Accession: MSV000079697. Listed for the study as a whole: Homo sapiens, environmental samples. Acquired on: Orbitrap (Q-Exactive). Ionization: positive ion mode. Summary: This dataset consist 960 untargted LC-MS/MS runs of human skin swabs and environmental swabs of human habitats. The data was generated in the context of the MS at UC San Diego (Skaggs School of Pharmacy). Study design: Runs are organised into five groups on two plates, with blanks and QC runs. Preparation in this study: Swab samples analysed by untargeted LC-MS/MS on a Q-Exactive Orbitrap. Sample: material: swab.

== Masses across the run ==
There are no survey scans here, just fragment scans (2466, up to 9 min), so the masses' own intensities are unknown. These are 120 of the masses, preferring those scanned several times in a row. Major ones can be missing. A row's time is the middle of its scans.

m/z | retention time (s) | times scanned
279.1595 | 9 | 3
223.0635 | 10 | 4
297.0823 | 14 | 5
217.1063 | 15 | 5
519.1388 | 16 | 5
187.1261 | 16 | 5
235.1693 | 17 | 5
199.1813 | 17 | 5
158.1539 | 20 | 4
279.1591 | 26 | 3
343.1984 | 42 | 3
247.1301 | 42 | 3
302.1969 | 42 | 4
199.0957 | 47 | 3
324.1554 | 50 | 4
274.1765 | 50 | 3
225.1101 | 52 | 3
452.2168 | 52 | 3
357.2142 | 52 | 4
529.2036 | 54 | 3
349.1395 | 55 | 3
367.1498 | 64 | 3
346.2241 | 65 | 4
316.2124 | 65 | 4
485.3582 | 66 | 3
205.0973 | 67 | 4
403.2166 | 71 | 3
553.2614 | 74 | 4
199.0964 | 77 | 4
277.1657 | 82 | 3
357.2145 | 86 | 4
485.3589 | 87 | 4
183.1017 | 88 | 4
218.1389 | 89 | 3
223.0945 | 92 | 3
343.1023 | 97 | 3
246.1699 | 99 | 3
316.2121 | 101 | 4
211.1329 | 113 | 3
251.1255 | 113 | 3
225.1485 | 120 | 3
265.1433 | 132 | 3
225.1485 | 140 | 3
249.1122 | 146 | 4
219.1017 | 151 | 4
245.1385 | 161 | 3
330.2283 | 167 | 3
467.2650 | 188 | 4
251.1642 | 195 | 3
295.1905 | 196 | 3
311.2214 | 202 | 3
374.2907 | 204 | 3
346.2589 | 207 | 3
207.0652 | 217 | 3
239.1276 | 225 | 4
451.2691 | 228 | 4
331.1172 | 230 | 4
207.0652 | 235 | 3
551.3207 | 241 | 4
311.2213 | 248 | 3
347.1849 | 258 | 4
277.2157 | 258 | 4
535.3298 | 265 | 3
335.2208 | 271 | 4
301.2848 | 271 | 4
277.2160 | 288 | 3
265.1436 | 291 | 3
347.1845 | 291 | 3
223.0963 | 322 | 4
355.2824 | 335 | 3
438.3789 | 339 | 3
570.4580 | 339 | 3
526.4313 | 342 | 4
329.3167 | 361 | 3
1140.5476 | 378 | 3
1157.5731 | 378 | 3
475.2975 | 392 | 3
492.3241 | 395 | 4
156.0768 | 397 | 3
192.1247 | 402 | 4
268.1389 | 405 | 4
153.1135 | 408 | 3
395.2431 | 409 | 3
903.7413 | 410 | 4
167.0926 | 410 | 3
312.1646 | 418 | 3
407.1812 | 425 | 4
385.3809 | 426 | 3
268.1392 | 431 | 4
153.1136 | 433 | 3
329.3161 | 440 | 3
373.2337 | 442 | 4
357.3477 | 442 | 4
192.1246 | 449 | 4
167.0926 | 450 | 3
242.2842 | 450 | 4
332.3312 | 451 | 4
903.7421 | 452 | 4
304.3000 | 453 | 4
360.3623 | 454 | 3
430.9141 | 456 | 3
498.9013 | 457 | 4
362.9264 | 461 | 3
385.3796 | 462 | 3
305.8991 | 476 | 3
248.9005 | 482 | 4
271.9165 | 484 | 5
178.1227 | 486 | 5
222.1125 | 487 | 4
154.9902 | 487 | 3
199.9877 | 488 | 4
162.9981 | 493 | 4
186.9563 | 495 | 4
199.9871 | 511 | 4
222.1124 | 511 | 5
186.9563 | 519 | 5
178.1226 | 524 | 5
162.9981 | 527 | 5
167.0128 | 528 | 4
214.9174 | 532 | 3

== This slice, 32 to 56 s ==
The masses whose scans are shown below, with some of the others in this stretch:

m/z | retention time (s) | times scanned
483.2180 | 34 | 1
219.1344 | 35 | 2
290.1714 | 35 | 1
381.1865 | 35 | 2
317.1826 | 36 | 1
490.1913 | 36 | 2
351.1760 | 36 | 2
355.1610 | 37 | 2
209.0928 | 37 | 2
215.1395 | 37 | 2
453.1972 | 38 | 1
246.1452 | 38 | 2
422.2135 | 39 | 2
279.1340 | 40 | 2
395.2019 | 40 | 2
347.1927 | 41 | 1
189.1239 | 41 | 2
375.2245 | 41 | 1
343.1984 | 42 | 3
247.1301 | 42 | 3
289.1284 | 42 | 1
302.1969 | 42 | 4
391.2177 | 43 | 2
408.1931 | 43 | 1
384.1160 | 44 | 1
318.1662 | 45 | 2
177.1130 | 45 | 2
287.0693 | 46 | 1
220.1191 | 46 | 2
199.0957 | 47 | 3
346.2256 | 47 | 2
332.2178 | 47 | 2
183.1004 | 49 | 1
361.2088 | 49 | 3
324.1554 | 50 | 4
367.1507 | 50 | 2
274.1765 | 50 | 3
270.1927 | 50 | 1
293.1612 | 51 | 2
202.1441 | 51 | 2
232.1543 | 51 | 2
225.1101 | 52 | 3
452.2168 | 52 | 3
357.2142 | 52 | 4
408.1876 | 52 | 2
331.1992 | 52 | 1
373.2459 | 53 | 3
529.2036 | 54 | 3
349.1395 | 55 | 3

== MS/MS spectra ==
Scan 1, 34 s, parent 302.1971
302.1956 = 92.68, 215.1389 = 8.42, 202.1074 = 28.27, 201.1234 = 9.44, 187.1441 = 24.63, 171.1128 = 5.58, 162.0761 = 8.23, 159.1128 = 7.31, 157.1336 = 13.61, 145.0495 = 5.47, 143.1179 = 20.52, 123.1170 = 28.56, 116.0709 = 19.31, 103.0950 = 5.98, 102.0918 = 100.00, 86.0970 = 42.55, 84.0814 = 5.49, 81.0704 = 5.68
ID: Tentative composition C15H28NO5+. Confidence 0.66.
Ranked candidates for C15H27NO5 [M+H]+: CC1(C)CC(O)CC(C)(C)N1CCOC(=O)CCC(=O)O: 41%; CC1(C)CC(OC(=O)CCC(=O)O)CC(C)(C)N1CCO: 8%; other: 51%
Fragment ions: 81.0704 C6H9+; 84.0814 C5H10N+; 86.0970 C5H12N+; 102.0918 C5H12NO+; 116.0709 C5H10NO2+; 123.1170 C9H15+; 145.0495 C6H9O4+; 162.0761 C6H12NO4+; 202.1074 C9H16NO4+; 302.1956 precursor

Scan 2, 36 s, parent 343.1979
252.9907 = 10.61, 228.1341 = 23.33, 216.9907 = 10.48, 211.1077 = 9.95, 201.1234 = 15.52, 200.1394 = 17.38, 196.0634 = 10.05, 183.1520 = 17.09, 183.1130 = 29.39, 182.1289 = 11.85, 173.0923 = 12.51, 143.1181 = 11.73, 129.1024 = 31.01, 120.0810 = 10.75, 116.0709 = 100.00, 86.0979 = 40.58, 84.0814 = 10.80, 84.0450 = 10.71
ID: C15H27N4O5+; most likely C15H26N4O5 as [M+H]+. No structure assigned. Confidence 0.80.
Ranked candidates for C15H26N4O5 [M+H]+: Leu-Asn-Pro, CC(C)CC(N)C(=O)NC(CC(N)=O)C(=O)N1CCCC1C(=O)O: 10%; Ile-Asn-Pro, CCC(C)C(N)C(=O)NC(CC(N)=O)C(=O)N1CCCC1C(=O)O: 7%; CC(C)CC(N)C(=O)NCC(=O)NCC(=O)N1CCCC1C(=O)O: 5%; other: 78%
Fragment ions: 84.0450 C4H6NO+; 84.0814 C5H10N+; 116.0709 C5H10NO2+; 120.0810 C8H10N+; 129.1024 C6H13N2O+; 143.1181 C7H15N2O+; 173.0923 C7H13N2O3+; 182.1289 C9H16N3O+; 183.1130 C9H15N2O2+; 196.0634 C12H8N2O+•; 200.1394 C9H18N3O2+; 201.1234 C9H17N2O3+; 211.1077 C10H15N2O3+; 228.1341 C10H18N3O3+

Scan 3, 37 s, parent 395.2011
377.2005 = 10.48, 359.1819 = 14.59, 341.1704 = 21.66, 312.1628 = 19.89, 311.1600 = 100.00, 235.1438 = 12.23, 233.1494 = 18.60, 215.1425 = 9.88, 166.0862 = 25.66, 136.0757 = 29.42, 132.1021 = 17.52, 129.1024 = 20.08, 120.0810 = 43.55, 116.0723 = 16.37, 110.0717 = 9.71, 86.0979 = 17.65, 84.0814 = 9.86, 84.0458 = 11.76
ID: C16H31N2O9+; most likely C16H30N2O9 as [M+H]+. No structure assigned. Confidence 0.70.
Fragment ions: 84.0814 C5H10N+; 120.0810 C8H10N+; 129.1024 C6H13N2O+; 132.1021 C6H14NO2+; 136.0757 C8H10NO+; 166.0862 C9H12NO2+; 215.1425 C15H19O+; 233.1494 C10H21N2O4+; 235.1438 C13H19N2O2+; 311.1600 C15H23N2O5+; 341.1704 C16H25N2O6+; 359.1819 C16H27N2O7+

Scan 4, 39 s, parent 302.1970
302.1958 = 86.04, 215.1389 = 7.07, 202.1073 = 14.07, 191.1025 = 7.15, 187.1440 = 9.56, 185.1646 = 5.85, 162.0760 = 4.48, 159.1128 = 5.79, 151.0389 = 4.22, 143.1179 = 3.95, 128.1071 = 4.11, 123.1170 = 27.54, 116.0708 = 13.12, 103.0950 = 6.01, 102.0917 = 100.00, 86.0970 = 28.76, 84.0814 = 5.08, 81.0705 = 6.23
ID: Tentative composition C15H28NO5+. Confidence 0.66.
Ranked candidates for C15H27NO5 [M+H]+: CC1(C)CC(O)CC(C)(C)N1CCOC(=O)CCC(=O)O: 41%; CC1(C)CC(OC(=O)CCC(=O)O)CC(C)(C)N1CCO: 8%; other: 51%
Fragment ions: 81.0705 C6H9+; 84.0814 C5H10N+; 86.0970 C5H12N+; 102.0917 C5H12NO+; 116.0708 C5H10NO2+; 123.1170 C9H15+; 128.1071 C7H14NO+; 151.0389 C8H7O3+; 162.0760 C6H12NO4+; 202.1073 C9H16NO4+; 302.1958 precursor

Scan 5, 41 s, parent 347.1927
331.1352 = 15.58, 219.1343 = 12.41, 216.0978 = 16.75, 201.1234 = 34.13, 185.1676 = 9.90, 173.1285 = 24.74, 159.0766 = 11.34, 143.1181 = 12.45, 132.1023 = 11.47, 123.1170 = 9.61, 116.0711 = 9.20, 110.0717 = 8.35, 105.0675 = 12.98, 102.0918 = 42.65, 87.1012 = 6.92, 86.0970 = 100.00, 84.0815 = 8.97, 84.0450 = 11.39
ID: Tentative composition C14H27N4O6+. Confidence 0.83.
Ranked candidates for C14H26N4O6 [M+H]+: Leu-Ser-Gln, CC(C)CC(N)C(=O)NC(CO)C(=O)NC(CCC(N)=O)C(=O)O: 14%; Gln-Ser-Ile, CCC(C)C(NC(=O)C(CO)NC(=O)C(N)CCC(N)=O)C(=O)O: 6%; Ser-Leu-Gln, CC(C)CC(NC(=O)C(N)CO)C(=O)NC(CCC(N)=O)C(=O)O: 6%; Ser-Ile-Gln, CCC(C)C(NC(=O)C(N)CO)C(=O)NC(CCC(N)=O)C(=O)O: 6%; Gln-Ile-Ser, CCC(C)C(NC(=O)C(N)CCC(N)=O)C(=O)NC(CO)C(=O)O: 5%; other: 63%
Fragment ions: 84.0450 C4H6NO+; 84.0815 C5H10N+; 86.0970 C5H12N+; 102.0918 C5H12NO+; 110.0717 C5H8N3+; 116.0711 C5H10NO2+; 123.1170 C9H15+; 132.1023 C6H14NO2+; 143.1181 C7H15N2O+; 159.0766 C6H11N2O3+; 173.1285 C8H17N2O2+; 201.1234 C9H17N2O3+; 216.0978 C8H14N3O4+; 219.1343 C9H19N2O4+

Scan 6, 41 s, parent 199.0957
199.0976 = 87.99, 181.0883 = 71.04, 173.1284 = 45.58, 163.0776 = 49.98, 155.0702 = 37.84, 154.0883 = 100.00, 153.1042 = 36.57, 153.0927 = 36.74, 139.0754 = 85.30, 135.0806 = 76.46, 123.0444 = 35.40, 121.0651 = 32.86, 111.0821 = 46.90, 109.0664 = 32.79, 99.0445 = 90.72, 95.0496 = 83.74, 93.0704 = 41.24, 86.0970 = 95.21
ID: Precursor loses C2H4O2 to 139.0754. Low-mass fragments fit 123.0444 C7H7O2+, 121.0651 C8H9O+, 99.0445 C5H7O2+, 95.0496 C6H7O+, 93.0704 C7H9+.

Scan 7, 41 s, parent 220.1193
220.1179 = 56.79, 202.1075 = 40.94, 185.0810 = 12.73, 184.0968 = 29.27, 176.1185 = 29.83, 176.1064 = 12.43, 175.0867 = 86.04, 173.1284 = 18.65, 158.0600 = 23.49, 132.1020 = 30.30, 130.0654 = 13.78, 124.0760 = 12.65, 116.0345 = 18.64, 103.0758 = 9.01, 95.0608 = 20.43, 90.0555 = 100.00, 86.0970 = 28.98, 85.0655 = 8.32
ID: [M+H]+ of C9H17NO5, probably pantothenic acid, CC(C)(CO)C(O)C(=O)NCCC(=O)O. Confidence 0.88.
Ranked candidates for C9H17NO5 [M+H]+: pantothenic acid, CC(C)(CO)C(O)C(=O)NCCC(=O)O: 88%; other: 12%
Fragment ions: 85.0655 C5H9O+; 86.0970 C5H12N+; 90.0555 C3H8NO2+; 103.0758 C5H11O2+ (*C(O)C(C)(C)CO); 116.0345 C4H6NO3+ (*C(=O)NCCC(=O)O); 124.0760 C7H10NO+; 130.0654 C9H8N+; 132.1020 C6H14NO2+; 184.0968 C9H14NO3+; 185.0810 C9H13O4+; 202.1075 C9H16NO4+; 220.1179 precursor

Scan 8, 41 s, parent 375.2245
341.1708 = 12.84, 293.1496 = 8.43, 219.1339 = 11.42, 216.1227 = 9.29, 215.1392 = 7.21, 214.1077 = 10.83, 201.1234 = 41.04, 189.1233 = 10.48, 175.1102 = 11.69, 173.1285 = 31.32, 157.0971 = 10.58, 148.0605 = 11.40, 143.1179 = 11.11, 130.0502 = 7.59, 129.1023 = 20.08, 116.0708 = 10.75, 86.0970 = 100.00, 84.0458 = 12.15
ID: Tentative composition C16H31N4O6+. A better scan would help confirm this. Confidence 0.69.
Fragment ions: 86.0970 C5H12N+; 116.0708 C5H10NO2+; 129.1023 C6H13N2O+; 130.0502 C5H8NO3+; 143.1179 C7H15N2O+; 148.0605 C5H10NO4+; 157.0971 C7H13N2O2+; 173.1285 C8H17N2O2+; 175.1102 C10H13N3+•; 189.1233 C8H17N2O3+; 201.1234 C9H17N2O3+; 214.1077 C10H16NO4+; 215.1392 C10H19N2O3+; 216.1227 C10H18NO4+; 219.1339 C9H19N2O4+; 293.1496 C15H21N2O4+

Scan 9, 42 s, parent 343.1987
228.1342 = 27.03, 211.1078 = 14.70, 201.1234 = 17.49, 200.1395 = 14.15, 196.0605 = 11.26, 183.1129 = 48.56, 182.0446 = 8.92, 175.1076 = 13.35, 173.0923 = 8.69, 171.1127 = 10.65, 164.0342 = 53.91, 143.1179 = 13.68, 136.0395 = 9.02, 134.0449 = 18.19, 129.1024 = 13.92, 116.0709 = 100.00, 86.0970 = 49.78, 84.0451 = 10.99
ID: Tentative composition C15H27N4O5+. This ion alone may not settle the call. Confidence 0.73.
Fragment ions: 84.0451 C4H6NO+; 86.0970 C5H12N+; 116.0709 C5H10NO2+; 129.1024 C6H13N2O+; 134.0449 C4H8NO4+; 136.0395 C7H6NO2+; 143.1179 C7H15N2O+; 164.0342 C8H6NO3+; 171.1127 C8H15N2O2+; 173.0923 C7H13N2O3+; 175.1076 C7H15N2O3+; 182.0446 C8H8NO4+; 183.1129 C9H15N2O2+; 196.0605 C9H10NO4+; 200.1395 C9H18N3O2+; 201.1234 C9H17N2O3+; 211.1078 C10H15N2O3+; 228.1342 C10H18N3O3+

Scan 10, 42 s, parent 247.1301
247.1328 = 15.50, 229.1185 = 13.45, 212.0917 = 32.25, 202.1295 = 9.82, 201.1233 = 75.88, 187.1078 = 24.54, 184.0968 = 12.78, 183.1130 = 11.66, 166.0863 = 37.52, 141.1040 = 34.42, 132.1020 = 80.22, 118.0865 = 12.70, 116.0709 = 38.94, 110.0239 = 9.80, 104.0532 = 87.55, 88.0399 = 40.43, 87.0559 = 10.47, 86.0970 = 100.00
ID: [M+H]+ of C10H18N2O5; a weak lead is Asp-Ile, CCC(C)C(NC(=O)C(N)CC(=O)O)C(=O)O or something close to it. Confidence 0.61.
Fragment ions: 86.0970 C5H12N+; 87.0559 C3H7N2O+; 88.0399 C3H6NO2+; 110.0239 C5H4NO2+; 116.0709 C5H10NO2+; 118.0865 C5H12NO2+; 132.1020 C6H14NO2+; 166.0863 C9H12NO2+; 183.1130 C9H15N2O2+; 184.0968 C9H14NO3+; 187.1078 C8H15N2O3+; 201.1233 C9H17N2O3+; 212.0917 C10H14NO4+; 229.1185 C10H17N2O4+

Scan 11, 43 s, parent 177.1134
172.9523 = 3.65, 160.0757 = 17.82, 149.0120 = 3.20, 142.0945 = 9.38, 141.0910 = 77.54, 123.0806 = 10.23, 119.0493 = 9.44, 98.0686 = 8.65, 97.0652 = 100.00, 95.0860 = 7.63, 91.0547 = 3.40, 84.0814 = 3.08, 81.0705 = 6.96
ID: Not annotated.

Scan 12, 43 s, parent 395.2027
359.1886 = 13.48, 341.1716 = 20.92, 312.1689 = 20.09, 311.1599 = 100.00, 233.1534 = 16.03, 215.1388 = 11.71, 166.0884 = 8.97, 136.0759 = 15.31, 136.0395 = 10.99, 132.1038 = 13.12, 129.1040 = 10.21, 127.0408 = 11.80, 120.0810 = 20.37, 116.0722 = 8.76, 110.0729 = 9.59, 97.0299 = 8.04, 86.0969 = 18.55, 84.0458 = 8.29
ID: C16H31N2O9+; most likely C16H30N2O9 as [M+H]+. No structure assigned. Confidence 0.85.
Fragment ions: 86.0969 C5H12N+; 120.0810 C8H10N+; 127.0408 C9H5N+•; 136.0395 C7H6NO2+; 136.0759 C8H10NO+; 215.1388 C10H19N2O3+; 233.1534 C15H21O2+; 311.1599 C15H23N2O5+; 312.1689 C15H24N2O5+•; 341.1716 C16H25N2O6+

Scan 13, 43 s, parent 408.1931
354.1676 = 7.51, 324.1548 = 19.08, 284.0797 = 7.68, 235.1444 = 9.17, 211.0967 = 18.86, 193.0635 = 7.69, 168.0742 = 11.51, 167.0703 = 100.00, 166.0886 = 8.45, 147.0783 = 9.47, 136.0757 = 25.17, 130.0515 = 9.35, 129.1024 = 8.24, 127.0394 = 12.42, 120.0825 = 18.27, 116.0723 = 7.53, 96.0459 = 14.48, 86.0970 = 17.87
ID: C20H27FN3O5+ fits the precursor's mass; [M+H]+ of C20H26FN3O5. Structure not assigned.
Fragment ions: 86.0970 C5H12N+; 96.0459 C2H7FNO2+; 120.0825 C5H11FNO+; 129.1024 C6H13N2O+; 136.0757 C8H10NO+; 167.0703 C9H11O3+; 211.0967 C11H15O4+; 324.1548 C15H22N3O5+

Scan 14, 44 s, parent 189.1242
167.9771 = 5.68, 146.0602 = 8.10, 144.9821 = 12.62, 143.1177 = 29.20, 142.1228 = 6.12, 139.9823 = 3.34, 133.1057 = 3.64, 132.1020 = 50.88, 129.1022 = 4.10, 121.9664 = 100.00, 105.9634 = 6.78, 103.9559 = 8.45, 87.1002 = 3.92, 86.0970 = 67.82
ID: C8H17N2O3+; most likely C8H16N2O3 as [M+H]+. No structure assigned. Confidence 0.95.
Ranked candidates for C8H16N2O3 [M+H]+: Gly-Leu, CC(C)CC(NC(=O)CN)C(=O)O: 21%; Gly-Ile, CCC(C)C(NC(=O)CN)C(=O)O: 16%; other: 63%
Fragment ions: 86.0970 C5H12N+; 129.1022 C6H13N2O+; 132.1020 C6H14NO2+; 143.1177 C7H15N2O+

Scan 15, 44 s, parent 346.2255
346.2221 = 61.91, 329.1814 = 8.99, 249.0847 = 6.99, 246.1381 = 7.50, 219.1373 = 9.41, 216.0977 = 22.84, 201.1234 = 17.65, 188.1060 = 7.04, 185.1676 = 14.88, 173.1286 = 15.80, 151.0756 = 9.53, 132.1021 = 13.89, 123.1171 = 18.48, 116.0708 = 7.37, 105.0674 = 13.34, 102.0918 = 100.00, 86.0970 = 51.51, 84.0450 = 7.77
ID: Low-mass fragments fit 173.1286 C8H17N2O2+, 132.1021 C6H14NO2+, 123.1171 C9H15+, 116.0708 C5H10NO2+, 102.0918 C5H12NO+, 86.0970 C5H12N+, 84.0450 C4H6NO+. Often a marker: 86.0970 (leucine or isoleucine immonium); isomers are possible.

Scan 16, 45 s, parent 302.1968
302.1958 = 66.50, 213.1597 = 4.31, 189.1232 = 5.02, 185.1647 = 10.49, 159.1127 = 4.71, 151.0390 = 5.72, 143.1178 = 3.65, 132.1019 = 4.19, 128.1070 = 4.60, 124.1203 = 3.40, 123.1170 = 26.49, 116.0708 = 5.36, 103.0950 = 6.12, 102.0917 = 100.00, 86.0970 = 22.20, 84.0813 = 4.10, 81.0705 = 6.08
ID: Tentative composition C15H28NO5+. Confidence 0.74.
Ranked candidates for C15H27NO5 [M+H]+: CC1(C)CC(OC(=O)CCC(=O)O)CC(C)(C)N1CCO: 18%; CCON1C(C)(C)CC(OC(=O)CCC(=O)O)CC1(C)C: 5%; other: 77%
Fragment ions: 81.0705 C6H9+; 84.0813 C5H10N+; 86.0970 C5H12N+; 102.0917 C5H12NO+; 116.0708 C5H10NO2+; 123.1170 C9H15+; 128.1070 C7H14NO+; 132.1019 C6H14NO2+; 151.0390 C8H7O3+; 302.1958 precursor

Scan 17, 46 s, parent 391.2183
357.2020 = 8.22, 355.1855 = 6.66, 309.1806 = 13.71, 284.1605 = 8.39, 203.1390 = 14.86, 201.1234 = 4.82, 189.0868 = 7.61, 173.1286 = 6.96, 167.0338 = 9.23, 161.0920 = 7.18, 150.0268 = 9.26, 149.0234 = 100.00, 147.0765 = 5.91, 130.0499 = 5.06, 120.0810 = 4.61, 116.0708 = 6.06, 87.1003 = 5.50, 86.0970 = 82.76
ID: Low-mass fragments fit 173.1286 C8H17N2O2+, 161.0920 C6H13N2O3+, 147.0765 C5H11N2O3+, 130.0499 C5H8NO3+, 116.0708 C5H10NO2+, 86.0970 C5H12N+. Often a marker: 86.0970 (leucine or isoleucine immonium); isomers are possible.

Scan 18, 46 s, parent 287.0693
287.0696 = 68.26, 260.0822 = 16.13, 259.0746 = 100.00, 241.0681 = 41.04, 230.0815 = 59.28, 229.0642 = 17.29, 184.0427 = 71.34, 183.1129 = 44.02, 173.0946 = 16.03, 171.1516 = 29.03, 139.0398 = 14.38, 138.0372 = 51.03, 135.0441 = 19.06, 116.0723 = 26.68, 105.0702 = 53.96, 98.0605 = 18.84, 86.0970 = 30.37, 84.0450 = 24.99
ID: C11H15N2O5S+; most likely C11H14N2O5S as [M+H]+. No structure assigned. Confidence 0.75.
Fragment ions: 84.0450 C4H6NO+; 86.0970 C5H12N+; 98.0605 C5H8NO+; 105.0702 C8H9+; 135.0441 C8H7O2+; 138.0372 C7H8NS+; 183.1129 C9H15N2O2+; 184.0427 C8H10NO2S+; 229.0642 C9H13N2O3S+; 259.0746 C10H15N2O4S+; 287.0696 precursor

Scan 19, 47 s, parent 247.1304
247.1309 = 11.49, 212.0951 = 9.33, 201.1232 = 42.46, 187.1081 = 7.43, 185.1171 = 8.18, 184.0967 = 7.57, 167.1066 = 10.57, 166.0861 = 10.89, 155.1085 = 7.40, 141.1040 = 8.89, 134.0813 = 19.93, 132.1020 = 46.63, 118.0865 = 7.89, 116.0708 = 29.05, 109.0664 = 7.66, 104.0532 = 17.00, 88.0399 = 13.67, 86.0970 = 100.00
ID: Low-mass fragments fit 134.0813 C5H12NO3+, 132.1020 C6H14NO2+, 118.0865 C5H12NO2+, 116.0708 C5H10NO2+, 88.0399 C3H6NO2+, 86.0970 C5H12N+. Often a marker: 86.0970 (leucine or isoleucine immonium); isomers are possible.

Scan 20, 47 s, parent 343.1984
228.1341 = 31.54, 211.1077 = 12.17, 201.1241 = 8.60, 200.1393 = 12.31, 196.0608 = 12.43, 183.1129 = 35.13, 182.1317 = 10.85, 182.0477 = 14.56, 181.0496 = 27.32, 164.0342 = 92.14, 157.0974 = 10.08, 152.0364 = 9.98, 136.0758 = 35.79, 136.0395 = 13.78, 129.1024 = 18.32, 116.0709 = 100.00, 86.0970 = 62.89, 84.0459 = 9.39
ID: Tentative composition C15H27N4O5+. This ion alone may not settle the call. Confidence 0.81.
Fragment ions: 86.0970 C5H12N+; 116.0709 C5H10NO2+; 129.1024 C6H13N2O+; 136.0395 C7H6NO2+; 136.0758 C8H10NO+; 157.0974 C7H13N2O2+; 164.0342 C8H6NO3+; 181.0496 C9H9O4+; 182.0477 C11H6N2O+•; 183.1129 C9H15N2O2+; 196.0608 C9H10NO4+; 200.1393 C9H18N3O2+; 201.1241 C9H17N2O3+; 211.1077 C10H15N2O3+; 228.1341 C10H18N3O3+

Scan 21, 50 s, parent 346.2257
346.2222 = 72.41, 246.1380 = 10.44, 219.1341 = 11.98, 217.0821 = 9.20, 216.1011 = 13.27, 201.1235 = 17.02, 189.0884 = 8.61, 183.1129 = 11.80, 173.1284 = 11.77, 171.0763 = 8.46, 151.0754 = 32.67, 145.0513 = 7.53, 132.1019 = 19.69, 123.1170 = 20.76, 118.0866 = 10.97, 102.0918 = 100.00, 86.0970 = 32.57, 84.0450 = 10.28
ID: Low-mass fragments fit 132.1019 C6H14NO2+, 123.1170 C9H15+, 118.0866 C5H12NO2+, 102.0918 C5H12NO+, 86.0970 C5H12N+, 84.0450 C4H6NO+. Often a marker: 86.0970 (leucine or isoleucine immonium); isomers are possible.

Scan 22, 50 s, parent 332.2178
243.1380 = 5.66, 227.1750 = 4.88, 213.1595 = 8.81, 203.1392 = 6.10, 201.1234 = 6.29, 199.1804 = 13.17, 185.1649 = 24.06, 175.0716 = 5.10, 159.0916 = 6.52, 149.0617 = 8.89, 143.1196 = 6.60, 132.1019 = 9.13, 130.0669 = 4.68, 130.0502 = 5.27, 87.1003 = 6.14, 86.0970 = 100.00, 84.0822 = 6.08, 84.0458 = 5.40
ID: C15H30N3O5+; most likely C15H29N3O5 as [M+H]+. No structure assigned. Confidence 0.92.
Ranked candidates for C15H29N3O5 [M+H]+: Leu-Val-Thr, CC(C)CC(N)C(=O)NC(C(=O)NC(C(=O)O)C(C)O)C(C)C: 9%; Val-Leu-Thr, CC(C)CC(NC(=O)C(N)C(C)C)C(=O)NC(C(=O)O)C(C)O: 5%; Ile-Val-Thr, CCC(C)C(N)C(=O)NC(C(=O)NC(C(=O)O)C(C)O)C(C)C: 4%; other: 82%
Fragment ions: 86.0970 C5H12N+; 130.0502 C5H8NO3+; 132.1019 C6H14NO2+; 159.0916 C10H11N2+; 175.0716 C6H11N2O4+; 185.1649 C10H21N2O+; 199.1804 C11H23N2O+; 201.1234 C9H17N2O3+; 203.1392 C9H19N2O3+; 213.1595 C11H21N2O2+; 227.1750 C12H23N2O2+

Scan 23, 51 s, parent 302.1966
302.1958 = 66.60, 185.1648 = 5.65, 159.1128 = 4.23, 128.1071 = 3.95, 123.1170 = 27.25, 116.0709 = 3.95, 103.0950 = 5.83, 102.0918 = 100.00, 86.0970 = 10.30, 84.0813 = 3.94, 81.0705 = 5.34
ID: Tentatively CC1(C)CC(OC(=O)CCC(=O)O)CC(C)(C)N1CCO (C15H27NO5, [M+H]+). Confidence 0.53.
Ranked candidates for C15H27NO5 [M+H]+: CC1(C)CC(OC(=O)CCC(=O)O)CC(C)(C)N1CCO: 53%; CC1(C)CC(O)CC(C)(C)N1CCOC(=O)CCC(=O)O: 7%; CCON1C(C)(C)CC(OC(=O)CCC(=O)O)CC1(C)C: 3%; other: 37%
Fragment ions: 81.0705 C6H9+; 86.0970 C5H12N+; 102.0918 C5H12NO+; 123.1170 C9H15+; 302.1958 precursor

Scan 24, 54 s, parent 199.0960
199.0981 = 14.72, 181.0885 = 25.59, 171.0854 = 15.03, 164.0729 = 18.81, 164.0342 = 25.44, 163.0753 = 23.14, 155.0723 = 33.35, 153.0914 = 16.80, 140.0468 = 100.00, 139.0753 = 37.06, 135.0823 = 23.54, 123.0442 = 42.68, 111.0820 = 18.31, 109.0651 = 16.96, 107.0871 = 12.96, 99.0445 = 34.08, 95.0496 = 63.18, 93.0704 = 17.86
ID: C10H15O4+; most likely C10H14O4 as [M+H]+. No structure assigned. A better scan would help confirm this. Confidence 0.88.
Fragment ions: 93.0704 C7H9+; 95.0496 C6H7O+; 99.0445 C5H7O2+; 109.0651 C7H9O+; 123.0442 C7H7O2+; 139.0753 C8H11O2+; 140.0468 C7H8O3+•; 153.0914 C9H13O2+; 163.0753 C10H11O2+; 199.0981 precursor

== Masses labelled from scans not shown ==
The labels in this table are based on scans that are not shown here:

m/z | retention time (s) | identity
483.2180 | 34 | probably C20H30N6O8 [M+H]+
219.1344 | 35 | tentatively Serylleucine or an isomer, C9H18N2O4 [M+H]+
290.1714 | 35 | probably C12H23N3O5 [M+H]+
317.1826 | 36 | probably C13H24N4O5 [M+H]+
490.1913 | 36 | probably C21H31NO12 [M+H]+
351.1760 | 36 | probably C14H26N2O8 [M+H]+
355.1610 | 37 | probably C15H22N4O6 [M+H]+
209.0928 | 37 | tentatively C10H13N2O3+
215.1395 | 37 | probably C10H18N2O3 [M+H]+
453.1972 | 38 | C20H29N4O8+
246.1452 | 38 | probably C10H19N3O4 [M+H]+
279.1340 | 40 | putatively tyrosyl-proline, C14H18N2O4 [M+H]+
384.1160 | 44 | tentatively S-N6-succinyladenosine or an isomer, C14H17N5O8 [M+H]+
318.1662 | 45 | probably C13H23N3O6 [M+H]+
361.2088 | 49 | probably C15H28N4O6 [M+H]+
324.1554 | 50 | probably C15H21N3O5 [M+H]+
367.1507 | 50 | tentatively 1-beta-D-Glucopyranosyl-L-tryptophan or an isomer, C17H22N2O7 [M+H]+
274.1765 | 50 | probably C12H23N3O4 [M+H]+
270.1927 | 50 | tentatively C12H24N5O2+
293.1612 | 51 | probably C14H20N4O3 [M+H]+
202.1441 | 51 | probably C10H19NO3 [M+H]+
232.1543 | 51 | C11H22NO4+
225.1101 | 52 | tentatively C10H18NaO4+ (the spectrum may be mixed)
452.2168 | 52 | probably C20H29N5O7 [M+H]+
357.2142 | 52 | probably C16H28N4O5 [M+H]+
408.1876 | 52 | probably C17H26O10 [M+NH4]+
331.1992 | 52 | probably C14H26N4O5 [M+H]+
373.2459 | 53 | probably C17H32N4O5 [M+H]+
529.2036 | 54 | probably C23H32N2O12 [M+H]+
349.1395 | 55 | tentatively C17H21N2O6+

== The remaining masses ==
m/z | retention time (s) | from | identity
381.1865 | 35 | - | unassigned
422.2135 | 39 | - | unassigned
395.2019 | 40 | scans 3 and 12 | probably C16H30N2O9 [M+H]+
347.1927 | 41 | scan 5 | tentatively C14H27N4O6+
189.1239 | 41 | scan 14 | probably C8H16N2O3 [M+H]+
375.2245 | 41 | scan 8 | tentatively C16H31N4O6+
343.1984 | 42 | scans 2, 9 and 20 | probably C15H26N4O5 [M+H]+
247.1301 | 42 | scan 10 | tentatively Asp-Ile or an isomer, C10H18N2O5 [M+H]+
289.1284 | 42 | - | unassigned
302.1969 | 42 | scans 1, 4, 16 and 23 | tentatively CC1(C)CC(OC(=O)CCC(=O)O)CC(C)(C)N1CCO, C15H27NO5 [M+H]+, usually a lab contaminant
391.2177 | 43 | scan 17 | unassigned
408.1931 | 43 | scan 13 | probably C20H26FN3O5 [M+H]+
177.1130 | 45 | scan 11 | unassigned
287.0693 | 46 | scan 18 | probably C11H14N2O5S [M+H]+
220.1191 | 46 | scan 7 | likely pantothenic acid, C9H17NO5 [M+H]+
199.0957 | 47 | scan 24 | probably C10H14O4 [M+H]+
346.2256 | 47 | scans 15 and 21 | unassigned
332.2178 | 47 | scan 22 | probably C15H29N3O5 [M+H]+
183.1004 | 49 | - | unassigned